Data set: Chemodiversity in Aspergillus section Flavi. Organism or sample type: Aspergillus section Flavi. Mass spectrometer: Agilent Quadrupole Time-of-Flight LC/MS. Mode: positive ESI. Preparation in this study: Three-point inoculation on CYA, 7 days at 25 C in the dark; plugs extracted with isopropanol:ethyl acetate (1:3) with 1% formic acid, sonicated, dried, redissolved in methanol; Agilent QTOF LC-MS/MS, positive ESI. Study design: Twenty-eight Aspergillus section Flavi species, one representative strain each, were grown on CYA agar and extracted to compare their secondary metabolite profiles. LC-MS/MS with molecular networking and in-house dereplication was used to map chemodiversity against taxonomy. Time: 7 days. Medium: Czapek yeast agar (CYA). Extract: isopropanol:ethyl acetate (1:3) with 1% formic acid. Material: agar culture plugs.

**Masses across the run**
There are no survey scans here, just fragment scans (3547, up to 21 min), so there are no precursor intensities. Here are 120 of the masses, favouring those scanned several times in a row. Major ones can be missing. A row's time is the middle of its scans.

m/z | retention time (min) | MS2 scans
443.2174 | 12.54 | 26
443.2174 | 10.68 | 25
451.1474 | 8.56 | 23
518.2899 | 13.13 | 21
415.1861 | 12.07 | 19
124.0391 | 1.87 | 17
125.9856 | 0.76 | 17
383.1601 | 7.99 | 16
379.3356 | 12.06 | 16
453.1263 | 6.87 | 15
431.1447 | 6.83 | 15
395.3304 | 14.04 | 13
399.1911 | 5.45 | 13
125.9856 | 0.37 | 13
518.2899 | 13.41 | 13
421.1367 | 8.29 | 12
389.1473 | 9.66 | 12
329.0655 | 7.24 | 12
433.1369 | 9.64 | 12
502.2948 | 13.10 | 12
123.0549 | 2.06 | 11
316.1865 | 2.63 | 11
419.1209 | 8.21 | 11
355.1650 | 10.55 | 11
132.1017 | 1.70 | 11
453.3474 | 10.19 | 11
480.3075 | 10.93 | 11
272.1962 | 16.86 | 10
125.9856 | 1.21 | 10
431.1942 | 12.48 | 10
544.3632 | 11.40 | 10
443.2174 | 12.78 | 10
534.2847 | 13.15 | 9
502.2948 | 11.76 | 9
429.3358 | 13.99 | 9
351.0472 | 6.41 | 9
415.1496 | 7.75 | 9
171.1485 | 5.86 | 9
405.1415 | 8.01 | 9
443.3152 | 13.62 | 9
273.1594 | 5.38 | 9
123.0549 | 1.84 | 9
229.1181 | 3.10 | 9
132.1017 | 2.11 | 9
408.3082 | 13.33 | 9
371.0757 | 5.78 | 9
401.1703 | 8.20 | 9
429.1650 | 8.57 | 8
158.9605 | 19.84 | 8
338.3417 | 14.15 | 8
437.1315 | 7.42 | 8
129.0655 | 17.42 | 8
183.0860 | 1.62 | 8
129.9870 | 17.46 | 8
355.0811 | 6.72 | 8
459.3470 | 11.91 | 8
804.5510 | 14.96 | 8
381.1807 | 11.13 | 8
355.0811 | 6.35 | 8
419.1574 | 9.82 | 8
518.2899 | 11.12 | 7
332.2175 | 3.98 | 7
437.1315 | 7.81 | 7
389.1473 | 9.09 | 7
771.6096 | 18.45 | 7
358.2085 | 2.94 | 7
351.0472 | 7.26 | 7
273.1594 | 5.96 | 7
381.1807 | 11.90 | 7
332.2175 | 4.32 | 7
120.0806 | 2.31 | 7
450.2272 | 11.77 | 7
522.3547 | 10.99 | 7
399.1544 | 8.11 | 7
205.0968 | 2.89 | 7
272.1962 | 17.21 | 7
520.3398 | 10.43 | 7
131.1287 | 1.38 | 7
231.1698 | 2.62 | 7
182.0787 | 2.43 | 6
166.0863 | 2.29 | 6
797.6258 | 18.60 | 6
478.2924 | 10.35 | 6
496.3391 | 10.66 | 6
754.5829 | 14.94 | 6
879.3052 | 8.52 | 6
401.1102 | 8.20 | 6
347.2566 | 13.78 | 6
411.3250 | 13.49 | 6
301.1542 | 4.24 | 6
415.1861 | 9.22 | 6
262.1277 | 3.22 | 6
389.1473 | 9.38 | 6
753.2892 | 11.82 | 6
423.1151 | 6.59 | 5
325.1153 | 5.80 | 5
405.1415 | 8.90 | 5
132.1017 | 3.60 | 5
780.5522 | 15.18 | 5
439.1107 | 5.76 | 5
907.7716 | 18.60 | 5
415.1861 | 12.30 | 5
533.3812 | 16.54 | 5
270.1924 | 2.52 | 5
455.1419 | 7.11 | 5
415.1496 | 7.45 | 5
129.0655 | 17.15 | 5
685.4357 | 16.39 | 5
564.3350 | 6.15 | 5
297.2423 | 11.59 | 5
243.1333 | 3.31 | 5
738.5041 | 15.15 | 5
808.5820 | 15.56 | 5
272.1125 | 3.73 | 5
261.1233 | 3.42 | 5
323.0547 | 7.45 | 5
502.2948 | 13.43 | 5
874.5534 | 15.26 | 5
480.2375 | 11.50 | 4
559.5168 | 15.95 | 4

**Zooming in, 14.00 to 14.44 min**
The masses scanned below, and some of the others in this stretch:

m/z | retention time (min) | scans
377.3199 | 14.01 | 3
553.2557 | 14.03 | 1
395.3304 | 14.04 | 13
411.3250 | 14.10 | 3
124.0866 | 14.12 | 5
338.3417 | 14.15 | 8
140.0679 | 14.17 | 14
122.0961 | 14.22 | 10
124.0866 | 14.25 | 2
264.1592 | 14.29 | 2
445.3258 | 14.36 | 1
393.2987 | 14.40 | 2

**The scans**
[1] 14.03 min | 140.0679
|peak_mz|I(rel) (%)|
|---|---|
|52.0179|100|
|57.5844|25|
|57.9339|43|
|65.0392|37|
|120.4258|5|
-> Tentative composition C5H11NNaO2+. This scan alone may not settle the call.
Assigned peaks: 52.0179 = C3H2N+; 65.0392 = C5H5+
Chance of each structure for C5H11NO2 [M+Na]+: VALINE, CC(C)C(N)C(=O)O 11%; Isovaline, CCC(C)(N)C(=O)O 5%; 2-(methylamino)butanoic acid, CCC(NC)C(=O)O 3%; not listed 81%

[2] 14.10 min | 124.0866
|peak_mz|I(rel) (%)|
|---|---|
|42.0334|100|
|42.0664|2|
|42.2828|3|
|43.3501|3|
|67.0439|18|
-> Ion C6H10N3+, likely [M+H]+ of C6H9N3; structure open.
Assigned peaks: 42.0334 = C2H4N+ (C4H6N2 lost)
Chance of each structure for C6H9N3 [M+H]+: Ampyzine, CN(C)c1cnccn1 26%; not listed 74%

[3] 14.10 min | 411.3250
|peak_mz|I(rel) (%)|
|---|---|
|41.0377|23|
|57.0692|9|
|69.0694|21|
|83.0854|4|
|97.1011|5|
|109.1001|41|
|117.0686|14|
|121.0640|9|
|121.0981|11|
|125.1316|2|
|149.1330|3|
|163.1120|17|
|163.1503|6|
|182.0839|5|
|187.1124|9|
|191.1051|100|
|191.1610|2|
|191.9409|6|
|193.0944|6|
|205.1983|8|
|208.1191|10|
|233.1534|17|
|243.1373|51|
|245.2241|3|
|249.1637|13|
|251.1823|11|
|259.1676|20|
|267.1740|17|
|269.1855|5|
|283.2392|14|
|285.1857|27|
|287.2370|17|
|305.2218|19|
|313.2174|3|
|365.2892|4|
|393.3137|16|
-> Ion C28H43O2+, likely [M+H]+ of C28H42O2; structure open.
Assigned peaks: 41.0377 = C3H5+; 57.0692 = C4H9+; 69.0694 = C5H9+; 97.1011 = C7H13+; 109.1001 = C8H13+; 121.0640 = C8H9O+; 163.1120 = C11H15O+; 187.1124 = C13H15O+; 233.1534 = C15H21O2+ (C13H22 lost); 243.1373 = C16H19O2+ (C12H24 lost); 267.1740 = C19H23O+ (C9H20O lost); 285.1857 = C19H25O2+ (C9H18 lost); 287.2370 = C20H31O+ (C8H12O lost); 393.3137 = C28H41O+ (H2O lost)
Chance of each structure: beta-Tocotrienol, CC(C)=CCCC(C)=CCCC(C)=CCCC1(C)CCc2c(C)c(O)cc(C)c2O1 as [M+H]+ 34%; 3beta,5alpha-dihydroxyergosta-7,22-dien-6-one, CC(C)C(C)C=CC(C)C1CCC2C3=CC(=O)C4(O)CC(O)CCC4(C)C3CCC21C as [M+H-H2O]+ 12%; CC(C)=CCCC(C)=CCCC(C)=CCCC1(C)CCc2c(cc(C)c(O)c2C)O1 as [M+H]+ 9%; CC(C)=CCCC(C)=CCCC(C)=CCCC1(C)CCc2cc(C)c(C)c(O)c2O1 as [M+H]+ 5%; gamma-Tocotrienol, CC(C)=CCCC(C)=CCCC(C)=CCCC1(C)CCc2cc(O)c(C)c(C)c2O1 as [M+H]+ 4%; not listed 36%

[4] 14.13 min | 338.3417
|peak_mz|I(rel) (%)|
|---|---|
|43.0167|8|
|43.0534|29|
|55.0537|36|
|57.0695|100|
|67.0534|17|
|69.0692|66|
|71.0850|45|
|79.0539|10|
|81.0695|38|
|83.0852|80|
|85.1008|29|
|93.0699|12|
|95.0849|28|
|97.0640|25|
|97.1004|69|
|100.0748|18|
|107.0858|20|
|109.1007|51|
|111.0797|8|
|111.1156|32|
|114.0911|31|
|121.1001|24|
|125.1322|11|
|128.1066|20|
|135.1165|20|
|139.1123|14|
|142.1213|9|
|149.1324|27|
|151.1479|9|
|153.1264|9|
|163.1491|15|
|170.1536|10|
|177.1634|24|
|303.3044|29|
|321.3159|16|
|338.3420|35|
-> Ion C22H44NO+, likely [M+H]+ of C22H43NO; structure open.
Assigned peaks: 43.0534 = C3H7+; 55.0537 = C4H7+; 57.0695 = C4H9+; 67.0534 = C5H7+; 69.0692 = C5H9+; 71.0850 = C5H11+; 79.0539 = C6H7+; 81.0695 = C6H9+; 83.0852 = C6H11+; 85.1008 = C6H13+; 93.0699 = C7H9+; 95.0849 = C7H11+; 97.0640 = C6H9O+; 97.1004 = C7H13+; 100.0748 = C5H10NO+; 107.0858 = C8H11+; 109.1007 = C8H13+; 111.0797 = C7H11O+; 114.0911 = C6H12NO+; 121.1001 = C9H13+; 125.1322 = C9H17+; 128.1066 = C7H14NO+; 135.1165 = C10H15+; 139.1123 = C9H15O+ (C13H29N lost); 149.1324 = C11H17+; 151.1479 = C11H19+ (C11H25NO lost); 153.1264 = C10H17O+ (C12H27N lost); 170.1536 = C10H20NO+ (C12H24 lost); 177.1634 = C13H21+; 303.3044 = C22H39+ (H2O + NH3 lost); 321.3159 = C22H41O+ (NH3 lost); 338.3420 = precursor

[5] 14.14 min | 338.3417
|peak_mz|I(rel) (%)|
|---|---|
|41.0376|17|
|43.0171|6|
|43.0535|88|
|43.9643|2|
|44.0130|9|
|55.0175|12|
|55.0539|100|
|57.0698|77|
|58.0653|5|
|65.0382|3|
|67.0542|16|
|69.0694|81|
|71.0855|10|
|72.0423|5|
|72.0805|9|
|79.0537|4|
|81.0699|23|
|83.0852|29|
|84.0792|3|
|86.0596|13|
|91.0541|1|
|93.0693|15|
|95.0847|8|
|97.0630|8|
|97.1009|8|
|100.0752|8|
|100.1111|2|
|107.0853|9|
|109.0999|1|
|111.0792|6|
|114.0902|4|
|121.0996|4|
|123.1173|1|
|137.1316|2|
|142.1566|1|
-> [M+H]+ of C22H43NO. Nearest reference: FA 22:1 amide; the fit is partial.
Assigned peaks: 41.0376 = C3H5+; 43.0171 = C2H3O+; 43.0535 = C3H7+; 55.0175 = C3H3O+; 55.0539 = C4H7+; 57.0698 = C4H9+; 58.0653 = C3H8N+; 67.0542 = C5H7+; 69.0694 = C5H9+; 71.0855 = C5H11+; 72.0805 = C4H10N+; 81.0699 = C6H9+; 83.0852 = C6H11+; 86.0596 = C4H8NO+; 93.0693 = C7H9+; 95.0847 = C7H11+; 97.1009 = C7H13+; 100.0752 = C5H10NO+; 107.0853 = C8H11+; 114.0902 = C6H12NO+; 123.1173 = C9H15+

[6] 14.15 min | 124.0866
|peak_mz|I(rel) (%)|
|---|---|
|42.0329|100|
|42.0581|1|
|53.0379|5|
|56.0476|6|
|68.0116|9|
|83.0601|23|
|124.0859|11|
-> Ion C6H10N3+, likely [M+H]+ of C6H9N3; structure open. This scan alone may not settle the call.
Assigned peaks: 42.0329 = C2H4N+ (C4H6N2 lost); 53.0379 = C4H5+ (C2H5N3 lost); 83.0601 = C4H7N2+ (C2H3N lost); 124.0859 = precursor
Chance of each structure for C6H9N3 [M+H]+: 2,4,6-trimethyl-1,3,5-triazine, Cc1nc(C)nc(C)n1 28%; not listed 72%

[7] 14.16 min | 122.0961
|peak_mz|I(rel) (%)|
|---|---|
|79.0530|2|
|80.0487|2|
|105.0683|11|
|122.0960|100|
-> Composition C8H12N+; not identified further. This scan alone may not settle the call.

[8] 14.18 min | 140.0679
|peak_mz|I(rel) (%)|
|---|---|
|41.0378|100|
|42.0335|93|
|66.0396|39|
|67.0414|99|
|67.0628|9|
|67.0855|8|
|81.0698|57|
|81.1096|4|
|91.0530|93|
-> Tentative composition C5H11NNaO2+. This scan alone may not settle the call.
Assigned peaks: 41.0378 = C3H5+ (C2H6NNaO2 lost); 42.0335 = C2H4N+ (C3H7NaO2 lost)

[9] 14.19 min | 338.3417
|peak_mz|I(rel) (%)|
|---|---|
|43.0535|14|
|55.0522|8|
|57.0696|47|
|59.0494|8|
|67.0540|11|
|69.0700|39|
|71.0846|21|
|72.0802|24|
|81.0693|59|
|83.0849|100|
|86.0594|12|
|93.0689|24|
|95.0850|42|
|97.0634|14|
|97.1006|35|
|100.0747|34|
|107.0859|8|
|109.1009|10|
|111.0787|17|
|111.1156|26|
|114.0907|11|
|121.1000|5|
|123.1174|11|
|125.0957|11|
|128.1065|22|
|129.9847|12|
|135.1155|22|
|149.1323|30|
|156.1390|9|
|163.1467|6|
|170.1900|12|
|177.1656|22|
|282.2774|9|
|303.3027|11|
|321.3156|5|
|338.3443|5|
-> Tentatively the lipid FA 22:1 amide (C22H43NO, [M+H]+).
Assigned peaks: 43.0535 = C3H7+; 57.0696 = C4H9+; 59.0494 = C3H7O+; 67.0540 = C5H7+; 69.0700 = C5H9+; 71.0846 = C5H11+; 72.0802 = C4H10N+; 81.0693 = C6H9+; 83.0849 = C6H11+; 86.0594 = C4H8NO+; 93.0689 = C7H9+; 95.0850 = C7H11+; 97.1006 = C7H13+; 100.0747 = C5H10NO+; 107.0859 = C8H11+; 109.1009 = C8H13+; 114.0907 = C6H12NO+; 121.1000 = C9H13+; 123.1174 = C9H15+; 125.0957 = C8H13O+; 128.1065 = C7H14NO+; 149.1323 = C11H17+; 156.1390 = C9H18NO+ (C13H26 lost); 170.1900 = C11H24N+ (C11H20O lost); 282.2774 = C18H36NO+ (C4H8 lost); 321.3156 = C22H41O+ (NH3 lost); 338.3443 = precursor

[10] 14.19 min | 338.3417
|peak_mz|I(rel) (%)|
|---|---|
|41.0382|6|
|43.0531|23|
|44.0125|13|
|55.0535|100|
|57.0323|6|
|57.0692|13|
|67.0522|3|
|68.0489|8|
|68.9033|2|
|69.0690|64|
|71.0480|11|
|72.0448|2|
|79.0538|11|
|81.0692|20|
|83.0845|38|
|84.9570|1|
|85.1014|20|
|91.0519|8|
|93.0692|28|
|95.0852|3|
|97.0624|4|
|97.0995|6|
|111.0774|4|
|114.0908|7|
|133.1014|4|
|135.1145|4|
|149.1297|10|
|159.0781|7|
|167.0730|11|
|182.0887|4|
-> Ion C22H44NO+, likely [M+H]+ of C22H43NO; structure open.
Assigned peaks: 41.0382 = C3H5+; 44.0125 = CH2NO+; 55.0535 = C4H7+; 57.0692 = C4H9+; 68.0489 = C4H6N+; 69.0690 = C5H9+; 79.0538 = C6H7+; 81.0692 = C6H9+; 83.0845 = C6H11+; 85.1014 = C6H13+; 93.0692 = C7H9+; 114.0908 = C6H12NO+; 133.1014 = C10H13+

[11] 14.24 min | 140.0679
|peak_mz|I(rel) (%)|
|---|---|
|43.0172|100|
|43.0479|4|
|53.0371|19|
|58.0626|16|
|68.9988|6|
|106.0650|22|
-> Ion C5H11NNaO2+, likely [M+Na]+ of C5H11NO2; structure open. This scan alone may not settle the call.
Assigned peaks: 43.0172 = C2H3O+ (C3H8NNaO lost)
Chance of each structure for C5H11NO2 [M+Na]+: VALINE, CC(C)C(N)C(=O)O 23%; Amyl nitrite, CC(C)CCON=O 3%; Isovaline, CCC(C)(N)C(=O)O 3%; not listed 71%

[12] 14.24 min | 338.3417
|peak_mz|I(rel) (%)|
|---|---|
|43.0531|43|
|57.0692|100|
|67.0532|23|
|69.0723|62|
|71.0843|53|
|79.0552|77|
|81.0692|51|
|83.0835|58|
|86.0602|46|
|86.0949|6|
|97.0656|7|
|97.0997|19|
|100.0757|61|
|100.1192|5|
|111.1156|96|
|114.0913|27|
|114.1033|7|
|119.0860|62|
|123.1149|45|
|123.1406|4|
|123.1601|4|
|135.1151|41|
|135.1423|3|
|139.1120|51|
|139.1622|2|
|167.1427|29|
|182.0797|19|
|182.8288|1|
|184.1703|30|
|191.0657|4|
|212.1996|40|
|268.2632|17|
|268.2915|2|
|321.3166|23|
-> Tentatively the lipid FA 22:1 amide (C22H43NO, [M+H]+).

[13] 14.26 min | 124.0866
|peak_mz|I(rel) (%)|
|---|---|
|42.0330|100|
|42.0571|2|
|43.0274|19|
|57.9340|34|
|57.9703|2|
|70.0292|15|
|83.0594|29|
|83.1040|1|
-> Ion C6H10N3+, likely [M+H]+ of C6H9N3; structure open. This scan alone may not settle the call.
Assigned peaks: 42.0330 = C2H4N+ (C4H6N2 lost); 83.0594 = C4H7N2+ (C2H3N lost)
Chance of each structure for C6H9N3 [M+H]+: 2,4,6-trimethyl-1,3,5-triazine, Cc1nc(C)nc(C)n1 14%; Cyanomethine, Cc1cc(N)nc(C)n1 8%; 2,5-dimethylpyrimidin-4-amine, Cc1ncc(C)c(N)n1 3%; not listed 75%

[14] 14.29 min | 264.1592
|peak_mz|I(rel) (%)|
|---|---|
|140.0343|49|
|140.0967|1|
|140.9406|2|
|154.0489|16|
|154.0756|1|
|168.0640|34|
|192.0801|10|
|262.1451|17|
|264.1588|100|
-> Ion C15H22NO3+, likely [M+H]+ of C15H21NO3; structure open. This scan alone may not settle the call.
Assigned peaks: 140.0343 = C6H6NO3+ (C9H16 lost); 154.0489 = C7H8NO3+ (C8H14 lost); 264.1588 = precursor
Chance of each structure for C15H21NO3 [M+H]+: Pyridoxatin, C=CC1CC(C)CC(C)C1c1c(O)ccn(O)c1=O 21%; C=CC1CC(C)CC(C)C1c1c(O)n(O)ccc1=O 3%; not listed 76%

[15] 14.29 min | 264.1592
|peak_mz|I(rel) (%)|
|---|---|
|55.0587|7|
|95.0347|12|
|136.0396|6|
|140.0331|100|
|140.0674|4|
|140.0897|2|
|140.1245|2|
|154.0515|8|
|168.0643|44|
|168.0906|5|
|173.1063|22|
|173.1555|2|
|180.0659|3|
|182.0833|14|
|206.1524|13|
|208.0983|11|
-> Composition C15H22NO3+; not identified further. This scan alone may not settle the call.

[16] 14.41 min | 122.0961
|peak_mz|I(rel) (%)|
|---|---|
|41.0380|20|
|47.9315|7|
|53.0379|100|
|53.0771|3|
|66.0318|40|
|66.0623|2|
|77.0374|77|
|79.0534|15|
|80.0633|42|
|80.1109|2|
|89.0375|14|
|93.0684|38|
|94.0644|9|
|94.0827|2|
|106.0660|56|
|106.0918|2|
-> Composition C8H12N+; not identified further. This scan alone may not settle the call.

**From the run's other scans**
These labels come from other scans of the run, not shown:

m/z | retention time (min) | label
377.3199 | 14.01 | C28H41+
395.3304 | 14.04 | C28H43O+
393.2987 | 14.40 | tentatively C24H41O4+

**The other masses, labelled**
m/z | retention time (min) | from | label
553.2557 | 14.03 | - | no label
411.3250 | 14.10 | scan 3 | probably C28H42O2 [M+H]+
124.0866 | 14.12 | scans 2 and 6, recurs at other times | probably C6H9N3 [M+H]+ (perhaps background, or a peak's tail)
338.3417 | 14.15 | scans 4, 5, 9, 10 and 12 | tentatively FA 22:1 amide or an isomer, C22H43NO [M+H]+, usually a lab contaminant
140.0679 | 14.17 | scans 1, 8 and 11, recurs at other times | probably C5H11NO2 [M+Na]+ (perhaps background, or a peak's tail)
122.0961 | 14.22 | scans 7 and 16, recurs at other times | probably C8H12N+ (perhaps background, or a peak's tail)
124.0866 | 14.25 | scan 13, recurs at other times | probably C6H9N3 [M+H]+ (perhaps background, or a peak's tail)
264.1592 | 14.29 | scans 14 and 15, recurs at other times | probably C15H21NO3 [M+H]+ (perhaps background, or a peak's tail)
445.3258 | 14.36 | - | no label